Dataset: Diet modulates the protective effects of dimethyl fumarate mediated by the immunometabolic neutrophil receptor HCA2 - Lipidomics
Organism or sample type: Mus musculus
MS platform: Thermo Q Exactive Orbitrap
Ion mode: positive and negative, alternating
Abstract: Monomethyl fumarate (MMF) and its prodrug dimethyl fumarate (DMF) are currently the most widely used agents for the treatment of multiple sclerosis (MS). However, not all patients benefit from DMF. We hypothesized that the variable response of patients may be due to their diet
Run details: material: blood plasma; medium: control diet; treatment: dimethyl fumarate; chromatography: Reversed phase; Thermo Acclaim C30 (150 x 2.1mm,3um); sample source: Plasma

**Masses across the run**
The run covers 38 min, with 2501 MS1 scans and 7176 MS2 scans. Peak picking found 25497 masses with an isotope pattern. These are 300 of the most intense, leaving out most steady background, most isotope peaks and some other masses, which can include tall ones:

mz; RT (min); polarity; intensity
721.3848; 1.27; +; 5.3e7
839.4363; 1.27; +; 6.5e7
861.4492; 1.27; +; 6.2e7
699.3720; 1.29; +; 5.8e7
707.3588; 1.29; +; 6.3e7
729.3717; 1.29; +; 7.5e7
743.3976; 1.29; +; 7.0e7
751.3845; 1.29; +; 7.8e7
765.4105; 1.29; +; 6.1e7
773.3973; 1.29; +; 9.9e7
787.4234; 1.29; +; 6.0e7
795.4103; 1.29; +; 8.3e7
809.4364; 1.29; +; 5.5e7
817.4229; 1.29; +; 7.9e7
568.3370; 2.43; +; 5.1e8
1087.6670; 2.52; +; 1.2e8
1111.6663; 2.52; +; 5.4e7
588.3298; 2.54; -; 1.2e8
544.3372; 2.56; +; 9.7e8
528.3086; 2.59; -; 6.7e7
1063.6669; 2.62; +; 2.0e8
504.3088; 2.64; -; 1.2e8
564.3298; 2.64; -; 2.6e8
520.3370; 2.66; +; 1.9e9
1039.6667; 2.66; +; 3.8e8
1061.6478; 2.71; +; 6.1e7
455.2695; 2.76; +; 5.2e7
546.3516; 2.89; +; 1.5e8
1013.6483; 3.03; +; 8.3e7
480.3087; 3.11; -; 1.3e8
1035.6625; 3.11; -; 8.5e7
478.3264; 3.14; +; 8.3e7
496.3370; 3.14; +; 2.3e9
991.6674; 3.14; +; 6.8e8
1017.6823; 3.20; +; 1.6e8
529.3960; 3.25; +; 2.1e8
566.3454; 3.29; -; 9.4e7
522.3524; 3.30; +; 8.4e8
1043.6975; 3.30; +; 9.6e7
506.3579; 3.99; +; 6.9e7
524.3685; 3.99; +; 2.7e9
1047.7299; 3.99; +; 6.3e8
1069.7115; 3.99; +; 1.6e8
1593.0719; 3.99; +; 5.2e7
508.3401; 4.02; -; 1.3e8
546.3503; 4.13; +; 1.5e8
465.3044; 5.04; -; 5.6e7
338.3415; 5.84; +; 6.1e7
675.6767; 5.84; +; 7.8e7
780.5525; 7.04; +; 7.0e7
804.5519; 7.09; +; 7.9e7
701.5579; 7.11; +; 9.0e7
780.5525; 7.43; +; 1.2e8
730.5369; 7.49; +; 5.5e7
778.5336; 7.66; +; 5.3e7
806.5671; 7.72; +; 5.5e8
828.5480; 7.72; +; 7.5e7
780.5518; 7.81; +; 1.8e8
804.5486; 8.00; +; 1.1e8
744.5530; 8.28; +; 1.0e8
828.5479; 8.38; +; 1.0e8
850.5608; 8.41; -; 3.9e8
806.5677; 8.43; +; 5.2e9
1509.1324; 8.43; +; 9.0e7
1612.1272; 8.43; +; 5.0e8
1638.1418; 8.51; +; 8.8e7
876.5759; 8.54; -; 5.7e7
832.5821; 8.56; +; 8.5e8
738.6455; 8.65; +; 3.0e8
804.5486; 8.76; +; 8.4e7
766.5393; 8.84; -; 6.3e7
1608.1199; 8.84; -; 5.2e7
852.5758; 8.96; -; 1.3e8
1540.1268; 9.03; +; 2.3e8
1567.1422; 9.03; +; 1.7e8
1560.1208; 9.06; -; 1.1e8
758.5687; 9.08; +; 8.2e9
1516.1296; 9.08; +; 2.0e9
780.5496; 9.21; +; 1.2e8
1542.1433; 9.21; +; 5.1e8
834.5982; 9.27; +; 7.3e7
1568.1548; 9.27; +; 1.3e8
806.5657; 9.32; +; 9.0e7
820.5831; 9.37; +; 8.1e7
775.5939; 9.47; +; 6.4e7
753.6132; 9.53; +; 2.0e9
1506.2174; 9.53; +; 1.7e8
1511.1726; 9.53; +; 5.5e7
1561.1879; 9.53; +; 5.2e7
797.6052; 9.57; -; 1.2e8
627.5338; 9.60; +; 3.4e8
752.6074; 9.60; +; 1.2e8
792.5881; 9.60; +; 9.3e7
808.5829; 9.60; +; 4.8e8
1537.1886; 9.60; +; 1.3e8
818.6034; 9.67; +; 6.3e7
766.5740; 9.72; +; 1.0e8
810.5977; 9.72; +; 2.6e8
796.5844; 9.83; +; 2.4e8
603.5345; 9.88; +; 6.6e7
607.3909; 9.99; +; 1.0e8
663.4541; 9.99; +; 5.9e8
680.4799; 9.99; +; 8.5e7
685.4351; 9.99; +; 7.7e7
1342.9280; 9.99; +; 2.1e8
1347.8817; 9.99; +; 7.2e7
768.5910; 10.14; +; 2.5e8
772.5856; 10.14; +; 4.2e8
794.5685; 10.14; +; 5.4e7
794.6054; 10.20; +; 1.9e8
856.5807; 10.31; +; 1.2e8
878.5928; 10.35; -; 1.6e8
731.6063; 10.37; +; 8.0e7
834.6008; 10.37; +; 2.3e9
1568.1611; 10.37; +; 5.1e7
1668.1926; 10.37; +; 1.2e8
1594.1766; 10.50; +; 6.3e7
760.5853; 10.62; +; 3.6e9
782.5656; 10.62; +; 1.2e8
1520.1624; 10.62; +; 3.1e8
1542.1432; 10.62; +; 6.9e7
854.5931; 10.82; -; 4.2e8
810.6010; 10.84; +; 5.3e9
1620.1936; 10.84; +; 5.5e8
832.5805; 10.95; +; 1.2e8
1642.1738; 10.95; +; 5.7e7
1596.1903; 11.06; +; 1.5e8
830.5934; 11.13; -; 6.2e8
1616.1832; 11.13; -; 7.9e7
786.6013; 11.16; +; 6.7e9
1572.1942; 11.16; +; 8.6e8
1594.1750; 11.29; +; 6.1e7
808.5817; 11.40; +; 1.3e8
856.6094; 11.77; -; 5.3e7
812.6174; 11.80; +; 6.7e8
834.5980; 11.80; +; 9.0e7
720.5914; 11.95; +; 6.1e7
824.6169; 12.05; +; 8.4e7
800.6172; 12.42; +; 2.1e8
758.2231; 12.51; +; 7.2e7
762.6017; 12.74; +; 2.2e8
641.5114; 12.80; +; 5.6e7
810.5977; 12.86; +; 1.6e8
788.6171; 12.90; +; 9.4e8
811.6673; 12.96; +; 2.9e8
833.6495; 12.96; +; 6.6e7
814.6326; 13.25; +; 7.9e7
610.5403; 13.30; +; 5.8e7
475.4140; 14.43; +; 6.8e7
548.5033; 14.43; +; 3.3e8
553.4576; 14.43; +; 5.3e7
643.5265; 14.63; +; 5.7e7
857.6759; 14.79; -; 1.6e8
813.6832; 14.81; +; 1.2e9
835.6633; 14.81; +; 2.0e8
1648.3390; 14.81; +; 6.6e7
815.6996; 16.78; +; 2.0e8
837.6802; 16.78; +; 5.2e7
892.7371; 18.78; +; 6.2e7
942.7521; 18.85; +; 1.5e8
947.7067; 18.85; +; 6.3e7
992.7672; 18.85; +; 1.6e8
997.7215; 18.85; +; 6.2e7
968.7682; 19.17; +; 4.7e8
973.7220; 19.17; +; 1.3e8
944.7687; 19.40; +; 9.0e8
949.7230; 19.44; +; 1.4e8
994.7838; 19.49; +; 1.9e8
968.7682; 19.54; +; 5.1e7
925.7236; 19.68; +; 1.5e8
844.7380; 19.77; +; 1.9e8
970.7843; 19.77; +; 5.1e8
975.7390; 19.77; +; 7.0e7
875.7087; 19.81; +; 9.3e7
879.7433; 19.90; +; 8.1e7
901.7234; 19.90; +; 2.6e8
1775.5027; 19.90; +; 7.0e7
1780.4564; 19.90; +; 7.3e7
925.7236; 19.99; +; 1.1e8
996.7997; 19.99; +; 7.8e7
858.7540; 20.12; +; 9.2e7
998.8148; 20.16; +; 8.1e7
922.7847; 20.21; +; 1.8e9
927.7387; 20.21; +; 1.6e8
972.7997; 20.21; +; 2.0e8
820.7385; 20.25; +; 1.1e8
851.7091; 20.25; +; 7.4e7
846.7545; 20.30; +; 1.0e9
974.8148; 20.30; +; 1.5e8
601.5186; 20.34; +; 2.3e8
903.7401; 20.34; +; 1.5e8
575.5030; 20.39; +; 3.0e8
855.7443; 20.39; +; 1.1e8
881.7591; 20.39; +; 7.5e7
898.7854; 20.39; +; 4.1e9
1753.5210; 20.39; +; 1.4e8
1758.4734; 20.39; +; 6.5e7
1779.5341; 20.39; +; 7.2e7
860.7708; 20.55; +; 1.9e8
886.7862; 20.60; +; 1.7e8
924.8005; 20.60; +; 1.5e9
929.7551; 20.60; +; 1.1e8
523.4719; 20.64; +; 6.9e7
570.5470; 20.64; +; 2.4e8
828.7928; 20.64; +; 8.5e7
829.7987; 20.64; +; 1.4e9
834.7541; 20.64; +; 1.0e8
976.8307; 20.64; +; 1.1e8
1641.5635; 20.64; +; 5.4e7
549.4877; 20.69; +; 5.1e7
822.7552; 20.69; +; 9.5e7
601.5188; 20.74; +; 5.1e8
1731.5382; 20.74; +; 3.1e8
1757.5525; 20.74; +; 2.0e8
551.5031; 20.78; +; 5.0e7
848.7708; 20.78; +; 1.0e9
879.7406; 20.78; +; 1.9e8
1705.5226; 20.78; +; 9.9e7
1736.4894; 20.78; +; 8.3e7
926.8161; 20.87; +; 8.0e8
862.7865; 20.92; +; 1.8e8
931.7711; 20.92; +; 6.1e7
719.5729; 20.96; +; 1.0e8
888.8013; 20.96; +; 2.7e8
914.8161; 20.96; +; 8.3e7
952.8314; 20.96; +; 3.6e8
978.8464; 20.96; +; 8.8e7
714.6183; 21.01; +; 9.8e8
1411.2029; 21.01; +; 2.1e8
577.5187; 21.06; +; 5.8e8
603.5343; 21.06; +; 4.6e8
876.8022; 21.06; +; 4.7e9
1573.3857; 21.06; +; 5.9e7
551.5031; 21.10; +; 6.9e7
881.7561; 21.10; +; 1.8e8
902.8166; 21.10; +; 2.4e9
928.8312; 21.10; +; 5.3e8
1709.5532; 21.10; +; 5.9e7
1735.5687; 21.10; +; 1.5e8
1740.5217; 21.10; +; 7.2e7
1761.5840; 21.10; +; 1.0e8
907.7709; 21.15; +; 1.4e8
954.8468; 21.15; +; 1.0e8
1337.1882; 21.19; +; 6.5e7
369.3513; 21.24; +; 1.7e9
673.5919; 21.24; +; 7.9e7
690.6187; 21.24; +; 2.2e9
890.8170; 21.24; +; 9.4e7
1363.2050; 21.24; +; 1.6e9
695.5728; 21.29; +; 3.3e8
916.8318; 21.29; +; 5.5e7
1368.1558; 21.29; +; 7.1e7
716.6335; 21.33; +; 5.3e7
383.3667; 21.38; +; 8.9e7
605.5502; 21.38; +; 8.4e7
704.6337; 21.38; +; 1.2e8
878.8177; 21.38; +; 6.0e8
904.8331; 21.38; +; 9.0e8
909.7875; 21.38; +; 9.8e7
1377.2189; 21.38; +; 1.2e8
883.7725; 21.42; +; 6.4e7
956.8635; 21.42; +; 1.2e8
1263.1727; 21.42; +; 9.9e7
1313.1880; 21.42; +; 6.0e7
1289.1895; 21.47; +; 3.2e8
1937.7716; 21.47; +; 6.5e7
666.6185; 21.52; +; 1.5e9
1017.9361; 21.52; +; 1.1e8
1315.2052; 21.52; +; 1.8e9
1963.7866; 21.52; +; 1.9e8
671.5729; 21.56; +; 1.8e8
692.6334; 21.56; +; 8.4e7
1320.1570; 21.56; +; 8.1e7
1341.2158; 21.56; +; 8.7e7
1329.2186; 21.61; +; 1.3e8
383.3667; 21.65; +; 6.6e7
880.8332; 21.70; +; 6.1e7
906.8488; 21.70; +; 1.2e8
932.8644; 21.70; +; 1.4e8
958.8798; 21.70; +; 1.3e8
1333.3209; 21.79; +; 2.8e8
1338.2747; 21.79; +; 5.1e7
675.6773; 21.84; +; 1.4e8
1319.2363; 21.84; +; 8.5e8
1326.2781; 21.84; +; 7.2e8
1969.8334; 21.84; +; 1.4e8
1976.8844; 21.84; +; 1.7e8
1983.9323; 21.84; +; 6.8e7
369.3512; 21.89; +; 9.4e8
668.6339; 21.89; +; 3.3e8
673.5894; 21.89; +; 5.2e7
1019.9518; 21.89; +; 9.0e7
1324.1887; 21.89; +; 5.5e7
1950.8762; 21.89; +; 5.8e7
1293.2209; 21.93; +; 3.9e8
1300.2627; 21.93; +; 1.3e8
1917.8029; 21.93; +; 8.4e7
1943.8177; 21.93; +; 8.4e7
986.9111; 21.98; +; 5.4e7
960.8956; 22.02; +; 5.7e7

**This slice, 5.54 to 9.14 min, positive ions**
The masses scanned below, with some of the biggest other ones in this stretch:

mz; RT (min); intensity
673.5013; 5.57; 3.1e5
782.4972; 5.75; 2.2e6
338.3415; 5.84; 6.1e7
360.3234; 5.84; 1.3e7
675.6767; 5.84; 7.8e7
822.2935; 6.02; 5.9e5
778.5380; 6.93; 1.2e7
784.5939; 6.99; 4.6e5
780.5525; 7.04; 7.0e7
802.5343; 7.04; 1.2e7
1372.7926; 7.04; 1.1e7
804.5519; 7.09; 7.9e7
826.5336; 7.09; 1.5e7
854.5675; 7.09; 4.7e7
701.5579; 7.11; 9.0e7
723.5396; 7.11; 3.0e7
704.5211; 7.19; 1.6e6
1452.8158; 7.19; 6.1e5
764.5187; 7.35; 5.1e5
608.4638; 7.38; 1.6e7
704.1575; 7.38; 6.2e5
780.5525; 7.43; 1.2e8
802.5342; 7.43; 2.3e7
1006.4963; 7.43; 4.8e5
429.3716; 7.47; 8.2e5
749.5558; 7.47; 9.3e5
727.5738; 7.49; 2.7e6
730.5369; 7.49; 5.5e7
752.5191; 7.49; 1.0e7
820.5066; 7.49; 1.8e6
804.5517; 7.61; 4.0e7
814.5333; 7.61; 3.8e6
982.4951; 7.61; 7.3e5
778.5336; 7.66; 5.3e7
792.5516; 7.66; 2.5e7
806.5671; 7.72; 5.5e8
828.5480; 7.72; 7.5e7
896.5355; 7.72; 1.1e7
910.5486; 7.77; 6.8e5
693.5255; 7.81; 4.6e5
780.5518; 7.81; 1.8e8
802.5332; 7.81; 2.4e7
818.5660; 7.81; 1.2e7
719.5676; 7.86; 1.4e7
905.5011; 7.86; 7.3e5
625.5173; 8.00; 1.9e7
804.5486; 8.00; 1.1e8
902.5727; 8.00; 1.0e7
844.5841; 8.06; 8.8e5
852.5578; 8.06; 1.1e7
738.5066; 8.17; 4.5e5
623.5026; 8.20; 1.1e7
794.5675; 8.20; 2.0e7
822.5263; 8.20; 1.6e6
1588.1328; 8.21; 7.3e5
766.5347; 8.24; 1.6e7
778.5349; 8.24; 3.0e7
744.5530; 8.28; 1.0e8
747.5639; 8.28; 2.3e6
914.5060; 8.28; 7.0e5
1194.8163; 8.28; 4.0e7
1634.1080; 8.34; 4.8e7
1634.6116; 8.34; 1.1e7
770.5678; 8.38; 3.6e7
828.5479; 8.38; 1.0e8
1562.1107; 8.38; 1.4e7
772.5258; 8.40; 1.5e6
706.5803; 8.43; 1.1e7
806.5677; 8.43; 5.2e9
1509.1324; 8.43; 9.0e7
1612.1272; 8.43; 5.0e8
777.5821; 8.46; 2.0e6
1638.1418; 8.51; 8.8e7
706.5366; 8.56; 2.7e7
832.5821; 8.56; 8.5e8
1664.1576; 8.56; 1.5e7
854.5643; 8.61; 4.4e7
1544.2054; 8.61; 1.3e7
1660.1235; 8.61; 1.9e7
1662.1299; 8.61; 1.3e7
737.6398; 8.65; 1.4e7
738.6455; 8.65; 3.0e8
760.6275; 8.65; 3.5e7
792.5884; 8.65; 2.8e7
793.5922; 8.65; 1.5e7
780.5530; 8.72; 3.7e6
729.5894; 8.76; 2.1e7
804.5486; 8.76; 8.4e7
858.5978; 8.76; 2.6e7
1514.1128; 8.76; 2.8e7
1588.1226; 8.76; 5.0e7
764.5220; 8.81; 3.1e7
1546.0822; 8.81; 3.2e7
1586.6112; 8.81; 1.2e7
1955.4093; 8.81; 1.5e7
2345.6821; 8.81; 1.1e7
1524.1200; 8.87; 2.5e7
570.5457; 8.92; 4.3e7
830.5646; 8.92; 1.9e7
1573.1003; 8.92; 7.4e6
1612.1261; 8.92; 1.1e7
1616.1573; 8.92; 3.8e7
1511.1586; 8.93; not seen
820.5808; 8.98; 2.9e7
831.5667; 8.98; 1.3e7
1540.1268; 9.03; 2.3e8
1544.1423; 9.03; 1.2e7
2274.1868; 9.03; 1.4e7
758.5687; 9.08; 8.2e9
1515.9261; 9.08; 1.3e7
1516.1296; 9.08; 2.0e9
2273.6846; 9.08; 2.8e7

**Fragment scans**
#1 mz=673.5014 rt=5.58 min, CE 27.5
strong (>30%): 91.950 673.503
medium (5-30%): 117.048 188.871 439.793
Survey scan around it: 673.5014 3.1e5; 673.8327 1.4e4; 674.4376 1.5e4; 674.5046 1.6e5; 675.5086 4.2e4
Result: Reads as inorganic or metal-containing ion.

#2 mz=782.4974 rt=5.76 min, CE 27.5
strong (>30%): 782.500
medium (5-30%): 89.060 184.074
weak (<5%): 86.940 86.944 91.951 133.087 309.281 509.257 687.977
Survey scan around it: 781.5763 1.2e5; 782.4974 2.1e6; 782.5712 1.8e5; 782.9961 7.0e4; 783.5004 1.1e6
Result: Low-mass fragments fit 89.060 C4H9O2+.

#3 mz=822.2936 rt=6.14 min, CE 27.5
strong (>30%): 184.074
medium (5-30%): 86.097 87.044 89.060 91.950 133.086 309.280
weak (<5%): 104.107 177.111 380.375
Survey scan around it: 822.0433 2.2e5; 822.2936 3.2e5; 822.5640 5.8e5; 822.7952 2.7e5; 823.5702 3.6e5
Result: Low-mass fragments fit 89.060 C4H9O2+, 87.044 C4H7O2+, 86.097 C5H12N+. The spectrum may be mixed.

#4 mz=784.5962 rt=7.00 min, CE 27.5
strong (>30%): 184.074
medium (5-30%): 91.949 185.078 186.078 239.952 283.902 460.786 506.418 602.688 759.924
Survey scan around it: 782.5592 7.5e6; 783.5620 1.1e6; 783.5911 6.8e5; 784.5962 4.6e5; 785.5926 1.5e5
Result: A weak lead: SM 38:5;O3, C43H79N2O7P, [M+NH4]+.
Fragment ions: m/z 184.074 C5H15NO4P+

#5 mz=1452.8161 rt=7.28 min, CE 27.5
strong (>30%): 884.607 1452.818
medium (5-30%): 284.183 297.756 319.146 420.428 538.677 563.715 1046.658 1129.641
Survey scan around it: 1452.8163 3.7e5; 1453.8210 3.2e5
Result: Best ion formula, uncertain: C68H123N3NaO28+. This ion alone may not settle the call.

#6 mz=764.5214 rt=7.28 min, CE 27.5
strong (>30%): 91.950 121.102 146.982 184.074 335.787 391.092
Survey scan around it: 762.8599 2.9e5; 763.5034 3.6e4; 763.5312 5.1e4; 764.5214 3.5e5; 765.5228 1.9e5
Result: Best ion formula, uncertain: C41H76NNaO8P+. This ion alone may not settle the call.
Fragment ions: m/z 121.102 C9H13+; m/z 146.982 C2H5NaO4P+

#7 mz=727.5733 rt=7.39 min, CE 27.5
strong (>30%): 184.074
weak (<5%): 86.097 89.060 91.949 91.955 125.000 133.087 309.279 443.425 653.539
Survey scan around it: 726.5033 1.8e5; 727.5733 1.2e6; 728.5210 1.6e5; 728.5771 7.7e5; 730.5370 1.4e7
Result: Lipid: SM 36:3;O2 (C41H79N2O6P, [M+H]+).
Fragment ions: m/z 86.097 C5H12N+; m/z 184.074 C5H15NO4P+

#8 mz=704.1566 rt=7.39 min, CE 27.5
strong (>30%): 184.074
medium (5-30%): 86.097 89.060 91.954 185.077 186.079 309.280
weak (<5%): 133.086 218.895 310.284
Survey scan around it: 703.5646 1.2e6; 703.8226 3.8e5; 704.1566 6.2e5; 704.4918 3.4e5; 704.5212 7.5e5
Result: Low-mass fragments fit 89.060 C4H9O2+, 86.097 C5H12N+. The spectrum may be mixed.

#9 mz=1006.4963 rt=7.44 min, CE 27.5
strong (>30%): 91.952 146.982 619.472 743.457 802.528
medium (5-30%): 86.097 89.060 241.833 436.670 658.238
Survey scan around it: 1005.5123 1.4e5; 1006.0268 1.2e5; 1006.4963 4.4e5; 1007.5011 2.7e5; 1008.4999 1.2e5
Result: Low-mass fragments fit 89.060 C4H9O2+, 86.097 C5H12N+.

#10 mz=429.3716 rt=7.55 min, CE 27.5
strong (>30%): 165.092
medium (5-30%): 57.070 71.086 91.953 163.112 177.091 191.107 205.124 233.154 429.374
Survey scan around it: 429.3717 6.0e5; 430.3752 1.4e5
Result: Ion formula C29H49O2+; adduct and structure open. Likely class: Prenol lipids.
Chance of each structure: Cc1c(C)c2c(c(C)c1O)C=CC(C)(CCCC(C)CCCC(C)CCCC(C)C)O2 as [M+H]+, p=12%; Tocopherylquinone, CC1=C(C)C(=O)C(CCC(C)(O)CCCC(C)CCCC(C)CCCC(C)C)=C(C)C1=O as [M+H-H2O]+, p=9%; Cc1c(C)c2c(c(C)c1O)CCC(C)(CCCC(C)CCCC(C)CCCC(C)(C)O)O2 as [M+H-H2O]+, p=4%; 13-hydroxy-alpha-tocopherol, Cc1c(C)c2c(c(C)c1O)CCC(C)(CCCC(C)CCCC(C)CCCC(C)CO)O2 as [M+H-H2O]+, p=3%; none of these, p=72%
Fragment ions: m/z 57.070 C4H9+; m/z 71.086 C5H11+; m/z 163.112 C11H15O+; m/z 165.092 C10H13O2+; m/z 177.091 C11H13O2+; m/z 191.107 C12H15O2+; m/z 205.124 C13H17O2+; m/z 233.154 C15H21O2+; m/z 429.374 C29H49O2+ (precursor)

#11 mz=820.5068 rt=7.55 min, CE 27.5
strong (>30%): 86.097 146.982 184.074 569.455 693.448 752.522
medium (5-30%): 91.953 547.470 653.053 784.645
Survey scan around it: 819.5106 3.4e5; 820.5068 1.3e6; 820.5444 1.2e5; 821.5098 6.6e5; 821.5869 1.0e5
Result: Low-mass fragments fit 86.097 C5H12N+.

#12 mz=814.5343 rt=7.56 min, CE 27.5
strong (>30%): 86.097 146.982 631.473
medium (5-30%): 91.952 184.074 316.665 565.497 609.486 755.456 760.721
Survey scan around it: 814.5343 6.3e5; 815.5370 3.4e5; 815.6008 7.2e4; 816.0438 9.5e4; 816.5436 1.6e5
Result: Ion C45H78NNaO8P+, likely [M+Na]+ of C45H78NO8P; structure open. Likely class: Glycerophospholipids.
Fragment ions: m/z 86.097 C5H12N+; m/z 146.982 C2H5NaO4P+

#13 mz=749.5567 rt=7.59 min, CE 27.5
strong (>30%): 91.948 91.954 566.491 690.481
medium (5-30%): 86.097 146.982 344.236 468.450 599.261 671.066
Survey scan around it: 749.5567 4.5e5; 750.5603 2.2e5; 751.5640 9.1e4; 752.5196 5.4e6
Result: Comes out with scan 7, and together they fit one molecule, C41H79N2O6P, as [M+H]+ there and [M+Na]+ here. [M+Na]+ of SM 36:3;O2, C41H79N2O6P.
Fragment ions: m/z 86.097 C5H12N+; m/z 146.982 C2H5NaO4P+; m/z 690.481 C38H70NNaO6P+ loss of C3H9N

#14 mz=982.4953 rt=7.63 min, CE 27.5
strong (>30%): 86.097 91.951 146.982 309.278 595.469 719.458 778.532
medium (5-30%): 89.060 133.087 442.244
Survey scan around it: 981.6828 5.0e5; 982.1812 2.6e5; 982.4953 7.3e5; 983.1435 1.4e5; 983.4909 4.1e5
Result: Low-mass fragments fit 89.060 C4H9O2+, 86.097 C5H12N+.

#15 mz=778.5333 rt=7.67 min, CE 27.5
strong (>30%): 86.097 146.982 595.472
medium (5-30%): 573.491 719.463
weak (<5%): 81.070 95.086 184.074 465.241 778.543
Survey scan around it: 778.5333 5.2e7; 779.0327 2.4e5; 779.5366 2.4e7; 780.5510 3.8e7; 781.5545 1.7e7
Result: Ion formula C42H78NNaO8P+; adduct and structure open. Likely class: Glycerophospholipids.
Fragment ions: m/z 81.070 C6H9+; m/z 86.097 C5H12N+; m/z 146.982 C2H5NaO4P+; m/z 465.241 C23H39NaO6P+; m/z 719.463 C39H69NaO8P+ loss of C3H9N; m/z 778.543 C42H78NNaO8P+ (precursor)

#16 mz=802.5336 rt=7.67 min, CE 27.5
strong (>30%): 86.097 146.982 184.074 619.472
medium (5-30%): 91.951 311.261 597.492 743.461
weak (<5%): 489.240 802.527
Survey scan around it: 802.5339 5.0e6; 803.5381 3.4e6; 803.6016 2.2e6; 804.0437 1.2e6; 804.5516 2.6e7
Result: Ion C44H78NNaO8P+, likely [M+Na]+ of C44H78NO8P; structure open. Likely class: Glycerophospholipids.
Fragment ions: m/z 86.097 C5H12N+; m/z 146.982 C2H5NaO4P+; m/z 311.261 C19H35O3+; m/z 489.240 C25H39NaO6P+; m/z 743.461 C41H69NaO8P+ loss of C3H9N

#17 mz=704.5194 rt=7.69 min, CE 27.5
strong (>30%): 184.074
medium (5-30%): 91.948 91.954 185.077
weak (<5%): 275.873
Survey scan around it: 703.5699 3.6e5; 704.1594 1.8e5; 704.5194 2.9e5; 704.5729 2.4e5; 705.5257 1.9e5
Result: Ion C38H75NO8P+, likely [M+H]+ of C38H74NO8P; structure open. Likely class: Glycerophospholipids.
Fragment ions: m/z 184.074 C5H15NO4P+

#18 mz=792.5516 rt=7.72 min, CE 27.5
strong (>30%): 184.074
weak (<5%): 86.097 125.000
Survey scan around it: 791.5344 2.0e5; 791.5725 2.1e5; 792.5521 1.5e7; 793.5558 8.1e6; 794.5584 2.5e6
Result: Elutes with scan 12, and together they fit one molecule, C45H78NO8P, as [M+Na]+ there and [M+H]+ here. The ion is then C45H79NO8P+.
Fragment ions: m/z 86.097 C5H12N+; m/z 184.074 C5H15NO4P+

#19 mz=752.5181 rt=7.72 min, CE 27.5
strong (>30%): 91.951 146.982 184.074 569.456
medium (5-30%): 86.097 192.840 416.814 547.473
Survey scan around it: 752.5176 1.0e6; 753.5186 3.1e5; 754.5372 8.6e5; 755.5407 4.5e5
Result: Ion C40H76NNaO8P+, likely [M+Na]+ of C40H76NO8P; structure open. Likely class: Glycerophospholipids.
Fragment ions: m/z 86.097 C5H12N+; m/z 146.982 C2H5NaO4P+

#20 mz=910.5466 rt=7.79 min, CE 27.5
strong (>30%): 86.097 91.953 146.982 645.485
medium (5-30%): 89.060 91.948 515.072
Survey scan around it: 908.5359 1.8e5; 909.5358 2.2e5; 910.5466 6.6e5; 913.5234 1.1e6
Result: Low-mass fragments fit 89.060 C4H9O2+, 86.097 C5H12N+.

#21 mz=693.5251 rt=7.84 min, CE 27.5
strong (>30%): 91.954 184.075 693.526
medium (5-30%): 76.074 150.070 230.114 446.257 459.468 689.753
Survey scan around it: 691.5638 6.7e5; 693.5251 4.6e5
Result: Best ion formula, uncertain: C37H75NO8P+. The selected precursor is its M+1 isotope peak.

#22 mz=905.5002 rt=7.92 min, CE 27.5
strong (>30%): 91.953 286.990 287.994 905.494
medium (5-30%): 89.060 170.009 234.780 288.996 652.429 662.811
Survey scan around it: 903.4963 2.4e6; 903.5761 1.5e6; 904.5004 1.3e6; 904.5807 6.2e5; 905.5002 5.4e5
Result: Low-mass fragments fit 170.009 C6H4NO5+, 89.060 C4H9O2+.

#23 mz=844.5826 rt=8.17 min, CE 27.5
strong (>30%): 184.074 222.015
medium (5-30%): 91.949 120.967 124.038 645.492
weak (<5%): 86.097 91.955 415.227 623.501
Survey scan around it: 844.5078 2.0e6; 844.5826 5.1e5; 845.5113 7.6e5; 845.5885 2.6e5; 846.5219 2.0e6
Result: Best ion formula, uncertain: C47H84NNaO8P+. The spectrum may be mixed.
Fragment ions: m/z 86.097 C5H12N+; m/z 124.038 C4H7NNaO2+; m/z 222.015 C4H10NNaO6P+

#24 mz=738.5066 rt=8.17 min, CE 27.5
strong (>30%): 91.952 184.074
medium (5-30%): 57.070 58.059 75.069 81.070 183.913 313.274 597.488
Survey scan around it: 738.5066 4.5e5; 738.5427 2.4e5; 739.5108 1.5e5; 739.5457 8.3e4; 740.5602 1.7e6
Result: Best ion formula, uncertain: C41H73NO8P+. Likely class: Glycerophospholipids.
Fragment ions: m/z 57.070 C4H9+; m/z 81.070 C6H9+; m/z 184.074 C5H15NO4P+; m/z 313.274 C19H37O3+

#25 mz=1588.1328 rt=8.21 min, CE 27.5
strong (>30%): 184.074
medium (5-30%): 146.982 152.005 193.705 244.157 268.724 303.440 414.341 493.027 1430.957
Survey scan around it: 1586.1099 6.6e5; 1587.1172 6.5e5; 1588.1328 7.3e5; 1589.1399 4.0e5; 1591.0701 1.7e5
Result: Best ion formula, uncertain: C90H161N2O16P2+.
Fragment ions: m/z 184.074 C5H15NO4P+; m/z 244.157 C12H22NO4+; m/z 1430.957 C80H138NO16P2+

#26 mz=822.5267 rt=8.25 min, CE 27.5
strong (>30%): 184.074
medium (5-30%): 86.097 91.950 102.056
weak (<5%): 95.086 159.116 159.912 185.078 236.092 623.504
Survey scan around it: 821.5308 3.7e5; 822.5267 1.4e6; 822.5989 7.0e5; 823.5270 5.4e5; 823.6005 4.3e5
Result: Best ion formula, uncertain: C45H77NO10P+.
Fragment ions: m/z 86.097 C5H12N+; m/z 102.056 C4H8NO2+; m/z 184.074 C5H15NO4P+

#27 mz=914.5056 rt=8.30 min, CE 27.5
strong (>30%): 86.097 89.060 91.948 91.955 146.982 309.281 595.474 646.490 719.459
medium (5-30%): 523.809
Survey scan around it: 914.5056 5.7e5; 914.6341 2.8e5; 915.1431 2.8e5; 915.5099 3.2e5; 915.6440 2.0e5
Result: Low-mass fragments fit 89.060 C4H9O2+, 86.097 C5H12N+.

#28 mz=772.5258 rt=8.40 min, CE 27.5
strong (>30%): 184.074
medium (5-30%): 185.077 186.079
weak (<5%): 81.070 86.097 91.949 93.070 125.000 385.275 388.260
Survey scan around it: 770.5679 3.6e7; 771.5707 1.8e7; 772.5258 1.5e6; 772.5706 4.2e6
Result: Best ion formula, uncertain: C45H75NO7P+. This spectrum alone may not be enough to confirm it. The spectrum may be mixed.
Fragment ions: m/z 184.074 C5H15NO4P+

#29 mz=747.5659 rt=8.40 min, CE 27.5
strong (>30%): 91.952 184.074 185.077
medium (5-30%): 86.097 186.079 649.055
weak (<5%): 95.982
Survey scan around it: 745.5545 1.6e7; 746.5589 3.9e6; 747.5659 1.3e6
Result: Best ion formula, uncertain: C40H80N2O8P+.

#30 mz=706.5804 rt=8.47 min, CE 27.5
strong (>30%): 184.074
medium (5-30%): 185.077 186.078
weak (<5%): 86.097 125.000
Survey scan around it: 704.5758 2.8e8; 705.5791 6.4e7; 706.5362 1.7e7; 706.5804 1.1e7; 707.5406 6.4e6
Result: Candidate ion formulas, none certain: C38H81N3O6P+ 0.11. The spectrum may be mixed.

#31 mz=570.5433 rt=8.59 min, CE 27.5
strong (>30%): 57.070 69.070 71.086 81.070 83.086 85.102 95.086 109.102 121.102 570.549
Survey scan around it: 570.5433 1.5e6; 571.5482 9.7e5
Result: Candidate ion formulas, none certain: C35H72NO4+ 0.62. Under C35H72NO4+: fragment formulas: 121.102 C9H13+, 109.102 C8H13+, 95.086 C7H11+, 85.102 C6H13+, 83.086 C6H11+, 81.070 C6H9+, 71.086 C5H11+, 69.070 C5H9+, 57.070 C4H9+.

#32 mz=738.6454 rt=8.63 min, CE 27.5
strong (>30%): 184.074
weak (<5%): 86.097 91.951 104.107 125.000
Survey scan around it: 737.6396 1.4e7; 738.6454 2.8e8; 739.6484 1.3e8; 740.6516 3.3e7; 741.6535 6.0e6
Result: Candidate ion formulas, none certain: C45H85N3NaO3+ 0.15.

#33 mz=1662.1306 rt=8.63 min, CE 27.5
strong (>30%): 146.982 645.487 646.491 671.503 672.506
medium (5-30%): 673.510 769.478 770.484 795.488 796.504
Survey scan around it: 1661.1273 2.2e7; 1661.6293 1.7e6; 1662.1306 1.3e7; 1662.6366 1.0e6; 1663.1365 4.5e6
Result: Best ion formula, uncertain: C94H164N2NaO16P2+. This ion alone may not settle the call. Much of the strong signal is not assigned to this ion.

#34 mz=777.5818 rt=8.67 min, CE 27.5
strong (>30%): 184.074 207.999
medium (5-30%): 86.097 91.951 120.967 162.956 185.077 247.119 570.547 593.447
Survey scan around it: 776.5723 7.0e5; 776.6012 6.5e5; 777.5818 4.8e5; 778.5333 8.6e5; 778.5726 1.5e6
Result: A weak lead: PC 34:1;O, C42H82NO9P, [M+H]+. The selected precursor is its M+1 isotope peak. The spectrum may be mixed.

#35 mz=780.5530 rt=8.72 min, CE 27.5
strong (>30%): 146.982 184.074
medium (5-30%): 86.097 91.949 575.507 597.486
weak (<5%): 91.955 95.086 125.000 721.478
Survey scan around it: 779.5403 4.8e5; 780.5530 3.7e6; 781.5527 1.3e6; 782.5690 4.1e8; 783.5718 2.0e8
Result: Likely the lipid PC 36:5 (C44H78NO8P, [M+H]+).
Fragment ions: m/z 86.097 C5H12N+; m/z 184.074 C5H15NO4P+; m/z 575.507 C37H67O4+

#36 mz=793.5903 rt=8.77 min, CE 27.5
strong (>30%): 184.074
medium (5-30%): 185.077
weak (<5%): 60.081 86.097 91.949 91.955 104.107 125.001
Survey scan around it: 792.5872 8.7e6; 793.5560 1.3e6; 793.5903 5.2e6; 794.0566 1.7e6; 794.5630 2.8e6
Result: Likely the lipid PC O-38:6 (C46H82NO7P, [M+H]+). The selected precursor is its M+1 isotope peak.

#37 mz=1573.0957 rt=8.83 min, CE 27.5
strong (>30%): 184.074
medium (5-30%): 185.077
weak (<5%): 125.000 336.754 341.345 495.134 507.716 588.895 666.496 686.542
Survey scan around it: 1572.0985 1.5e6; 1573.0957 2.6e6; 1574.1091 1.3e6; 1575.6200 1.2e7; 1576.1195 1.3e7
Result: Likely the lipid PC 36:6 (C44H76NO8P, [2M+NH4]+). This ion alone may not settle the call.
Fragment ions: m/z 184.074 C5H15NO4P+

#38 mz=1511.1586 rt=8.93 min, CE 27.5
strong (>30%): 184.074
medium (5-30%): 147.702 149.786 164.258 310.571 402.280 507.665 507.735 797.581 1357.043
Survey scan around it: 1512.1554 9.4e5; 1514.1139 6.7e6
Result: Best ion formula, uncertain: C83H166NO17P2+.
Fragment ions: m/z 184.074 C5H15NO4P+

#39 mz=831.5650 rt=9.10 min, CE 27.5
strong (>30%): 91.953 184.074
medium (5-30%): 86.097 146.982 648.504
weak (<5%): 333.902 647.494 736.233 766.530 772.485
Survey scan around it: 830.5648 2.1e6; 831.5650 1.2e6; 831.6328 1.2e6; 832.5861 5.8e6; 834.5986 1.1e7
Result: A weak lead: PE 40:7, C45H76NO8P, [M+CH3CN+H]+. This ion alone may not settle the call. The spectrum may be mixed.
Fragment ions: m/z 86.097 C5H12N+; m/z 184.074 C5H15NO4P+; m/z 648.504 C42H66NO4+

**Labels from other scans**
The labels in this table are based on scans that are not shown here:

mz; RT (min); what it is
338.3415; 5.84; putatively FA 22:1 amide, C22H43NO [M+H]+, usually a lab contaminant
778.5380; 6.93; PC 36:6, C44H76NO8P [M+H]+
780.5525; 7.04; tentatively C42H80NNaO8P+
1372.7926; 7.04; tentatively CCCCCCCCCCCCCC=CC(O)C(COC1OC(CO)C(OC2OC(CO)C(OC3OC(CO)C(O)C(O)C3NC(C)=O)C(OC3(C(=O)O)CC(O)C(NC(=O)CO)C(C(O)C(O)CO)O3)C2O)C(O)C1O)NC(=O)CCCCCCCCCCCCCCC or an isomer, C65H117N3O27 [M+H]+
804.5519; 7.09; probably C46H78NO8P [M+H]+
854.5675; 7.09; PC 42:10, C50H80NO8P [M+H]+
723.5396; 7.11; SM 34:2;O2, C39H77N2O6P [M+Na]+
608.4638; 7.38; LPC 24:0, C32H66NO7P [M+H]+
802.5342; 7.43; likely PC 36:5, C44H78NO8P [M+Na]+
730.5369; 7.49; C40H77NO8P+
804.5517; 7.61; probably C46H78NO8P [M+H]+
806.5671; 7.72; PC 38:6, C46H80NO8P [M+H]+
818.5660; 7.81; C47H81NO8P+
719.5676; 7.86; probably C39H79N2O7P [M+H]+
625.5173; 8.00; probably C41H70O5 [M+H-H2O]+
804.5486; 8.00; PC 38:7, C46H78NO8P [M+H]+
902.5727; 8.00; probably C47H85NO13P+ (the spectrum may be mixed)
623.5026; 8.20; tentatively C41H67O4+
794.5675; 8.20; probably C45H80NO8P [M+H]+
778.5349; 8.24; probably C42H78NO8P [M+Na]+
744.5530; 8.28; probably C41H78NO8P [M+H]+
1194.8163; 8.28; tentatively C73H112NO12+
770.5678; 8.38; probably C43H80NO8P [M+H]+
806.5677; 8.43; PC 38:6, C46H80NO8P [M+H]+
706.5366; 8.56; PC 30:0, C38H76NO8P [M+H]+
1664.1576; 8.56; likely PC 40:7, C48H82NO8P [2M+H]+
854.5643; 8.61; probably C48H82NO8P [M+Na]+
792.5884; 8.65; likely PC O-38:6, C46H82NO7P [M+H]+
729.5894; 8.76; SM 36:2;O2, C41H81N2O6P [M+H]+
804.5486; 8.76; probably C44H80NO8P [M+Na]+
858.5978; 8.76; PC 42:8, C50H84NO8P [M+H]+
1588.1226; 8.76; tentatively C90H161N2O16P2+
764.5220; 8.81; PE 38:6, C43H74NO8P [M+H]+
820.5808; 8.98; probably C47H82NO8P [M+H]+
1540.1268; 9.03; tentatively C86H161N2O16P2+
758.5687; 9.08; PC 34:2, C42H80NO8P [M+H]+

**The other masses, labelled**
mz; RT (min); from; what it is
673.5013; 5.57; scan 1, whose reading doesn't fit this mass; unknown
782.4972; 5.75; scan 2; unknown
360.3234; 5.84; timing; probably [M+Na]+ of the molecule that gives 338.3415 (putatively FA 22:1 amide), usually a lab contaminant
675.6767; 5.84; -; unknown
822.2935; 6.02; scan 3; unknown
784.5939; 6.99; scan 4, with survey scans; probably an isotope peak of 783.5911, and not the ion that its scan alone suggests
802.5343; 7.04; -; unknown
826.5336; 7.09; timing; probably [M+Na]+ of the molecule that gives 804.5519 (C46H78NO8P)
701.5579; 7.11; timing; probably [M+H]+ of the molecule that gives 723.5396 (SM 34:2;O2)
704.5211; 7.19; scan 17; probably C38H74NO8P [M+H]+
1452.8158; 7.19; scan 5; tentatively C68H123N3NaO28+
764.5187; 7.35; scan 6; tentatively C41H76NNaO8P+
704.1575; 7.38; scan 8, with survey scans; probably an isotope peak of 703.8232
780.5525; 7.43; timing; probably [M+H]+ of the molecule that gives 802.5342 (likely PC 36:5)
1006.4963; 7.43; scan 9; unknown
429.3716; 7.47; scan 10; C29H49O2+
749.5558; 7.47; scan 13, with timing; probably [M+Na]+ of the molecule that gives 727.5738 (SM 36:3;O2)
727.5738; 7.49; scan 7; SM 36:3;O2, C41H79N2O6P [M+H]+
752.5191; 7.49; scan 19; probably C40H76NO8P [M+Na]+
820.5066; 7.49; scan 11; unknown
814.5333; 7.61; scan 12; probably C45H78NO8P [M+Na]+
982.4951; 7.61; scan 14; unknown
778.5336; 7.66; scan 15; C42H78NNaO8P+
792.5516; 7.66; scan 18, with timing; probably [M+H]+ of the molecule that gives 814.5333 (C45H78NO8P)
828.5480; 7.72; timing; probably [M+Na]+ of the molecule that gives 806.5671 (PC 38:6)
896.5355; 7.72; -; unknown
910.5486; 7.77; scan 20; unknown
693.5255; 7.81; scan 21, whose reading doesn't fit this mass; unknown
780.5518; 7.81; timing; probably [M+H]+ of the molecule that gives 802.5332 (C44H78NO8P)
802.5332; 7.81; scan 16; probably C44H78NO8P [M+Na]+
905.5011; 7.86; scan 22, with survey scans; probably an isotope peak of 903.4952
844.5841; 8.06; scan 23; tentatively C47H84NNaO8P+ (the spectrum may be mixed)
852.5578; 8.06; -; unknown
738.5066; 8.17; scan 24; tentatively C41H73NO8P+
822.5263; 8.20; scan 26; tentatively C45H77NO10P+
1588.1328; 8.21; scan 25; tentatively C90H161N2O16P2+
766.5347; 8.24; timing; probably [M+Na]+ of the molecule that gives 744.5530 (C41H78NO8P)
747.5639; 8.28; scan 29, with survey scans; probably an isotope peak of 744.5530, and not the ion that its scan alone suggests
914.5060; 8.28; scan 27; unknown
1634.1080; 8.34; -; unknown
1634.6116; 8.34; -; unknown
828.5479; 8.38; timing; probably [M+Na]+ of the molecule that gives 806.5677 (PC 38:6)
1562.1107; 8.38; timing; probably [2M+Na]+ of the molecule that gives 770.5678 (C43H80NO8P)
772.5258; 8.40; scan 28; tentatively C45H75NO7P+ (the spectrum may be mixed)
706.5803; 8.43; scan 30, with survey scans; probably an isotope peak of 703.5729
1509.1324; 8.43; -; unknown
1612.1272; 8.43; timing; probably [2M+H]+ of the molecule that gives 806.5677 (PC 38:6)
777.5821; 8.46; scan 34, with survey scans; probably an isotope peak of 776.5761
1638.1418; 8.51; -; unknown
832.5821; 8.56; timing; probably [M+H]+ of the molecule that gives 1664.1576 (likely PC 40:7)
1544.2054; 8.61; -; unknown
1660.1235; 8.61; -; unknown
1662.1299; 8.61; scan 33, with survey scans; probably an isotope peak of 1660.1235, and not the ion that its scan alone suggests
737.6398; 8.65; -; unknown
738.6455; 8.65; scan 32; unknown
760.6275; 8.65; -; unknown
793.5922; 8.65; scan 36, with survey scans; probably an isotope peak of 792.5884
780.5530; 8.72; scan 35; likely PC 36:5, C44H78NO8P [M+H]+
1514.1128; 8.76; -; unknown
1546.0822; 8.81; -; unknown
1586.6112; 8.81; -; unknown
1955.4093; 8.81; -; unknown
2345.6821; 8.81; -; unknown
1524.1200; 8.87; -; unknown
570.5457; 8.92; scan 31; unknown
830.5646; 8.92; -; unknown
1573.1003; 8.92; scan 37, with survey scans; probably an isotope peak of 1572.0981, and not the ion that its scan alone suggests
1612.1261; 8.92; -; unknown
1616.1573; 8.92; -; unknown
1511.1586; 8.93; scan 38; tentatively C83H166NO17P2+ (not in the survey scan, so doubtful)
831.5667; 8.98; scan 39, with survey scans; probably an isotope peak of 830.5646, and not the ion that its scan alone suggests
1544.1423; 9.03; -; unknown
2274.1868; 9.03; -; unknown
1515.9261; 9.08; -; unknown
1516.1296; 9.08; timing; probably [2M+H]+ of the molecule that gives 758.5687 (PC 34:2)
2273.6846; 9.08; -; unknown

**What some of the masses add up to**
- At 5.84 min, 2 masses probably come from one molecule, putatively FA 22:1 amide (C22H43NO), usually a lab contaminant: 338.3415 [M+H]+ and 360.3234 [M+Na]+.
- At 7.09 min, 2 masses probably come from one molecule, C46H78NO8P: 804.5519 [M+H]+ and 826.5336 [M+Na]+.
- At 7.11 min, 2 masses probably come from one molecule, SM 34:2;O2 (C39H77N2O6P): 723.5396 [M+Na]+ and 701.5579 [M+H]+.
- At 7.43 min, 2 masses probably come from one molecule, likely PC 36:5 (C44H78NO8P): 802.5342 [M+Na]+ and 780.5525 [M+H]+.
- At 7.49 min, 2 masses probably come from one molecule, SM 36:3;O2 (C41H79N2O6P): 727.5738 [M+H]+ and 749.5558 [M+Na]+.
- At 7.61 min, 2 masses probably come from one molecule, C45H78NO8P: 814.5333 [M+Na]+ and 792.5516 [M+H]+.
- At 7.72 min, 2 masses probably come from one molecule, PC 38:6 (C46H80NO8P): 806.5671 [M+H]+ and 828.5480 [M+Na]+.
- At 7.81 min, 2 masses probably come from one molecule, C44H78NO8P: 802.5332 [M+Na]+ and 780.5518 [M+H]+.
- At 8.28 min, 2 masses probably come from one molecule, C41H78NO8P: 744.5530 [M+H]+ and 766.5347 [M+Na]+.
- At 8.38 min, 2 masses probably come from one molecule, C43H80NO8P: 770.5678 [M+H]+ and 1562.1107 [2M+Na]+.
- At 8.43 min, 3 masses probably come from one molecule, PC 38:6 (C46H80NO8P): 806.5677 [M+H]+, 828.5479 [M+Na]+ and 1612.1272 [2M+H]+.
- At 8.56 min, 2 masses probably come from one molecule, likely PC 40:7 (C48H82NO8P): 1664.1576 [2M+H]+ and 832.5821 [M+H]+.
- At 9.08 min, 2 masses probably come from one molecule, PC 34:2 (C42H80NO8P): 758.5687 [M+H]+ and 1516.1296 [2M+H]+.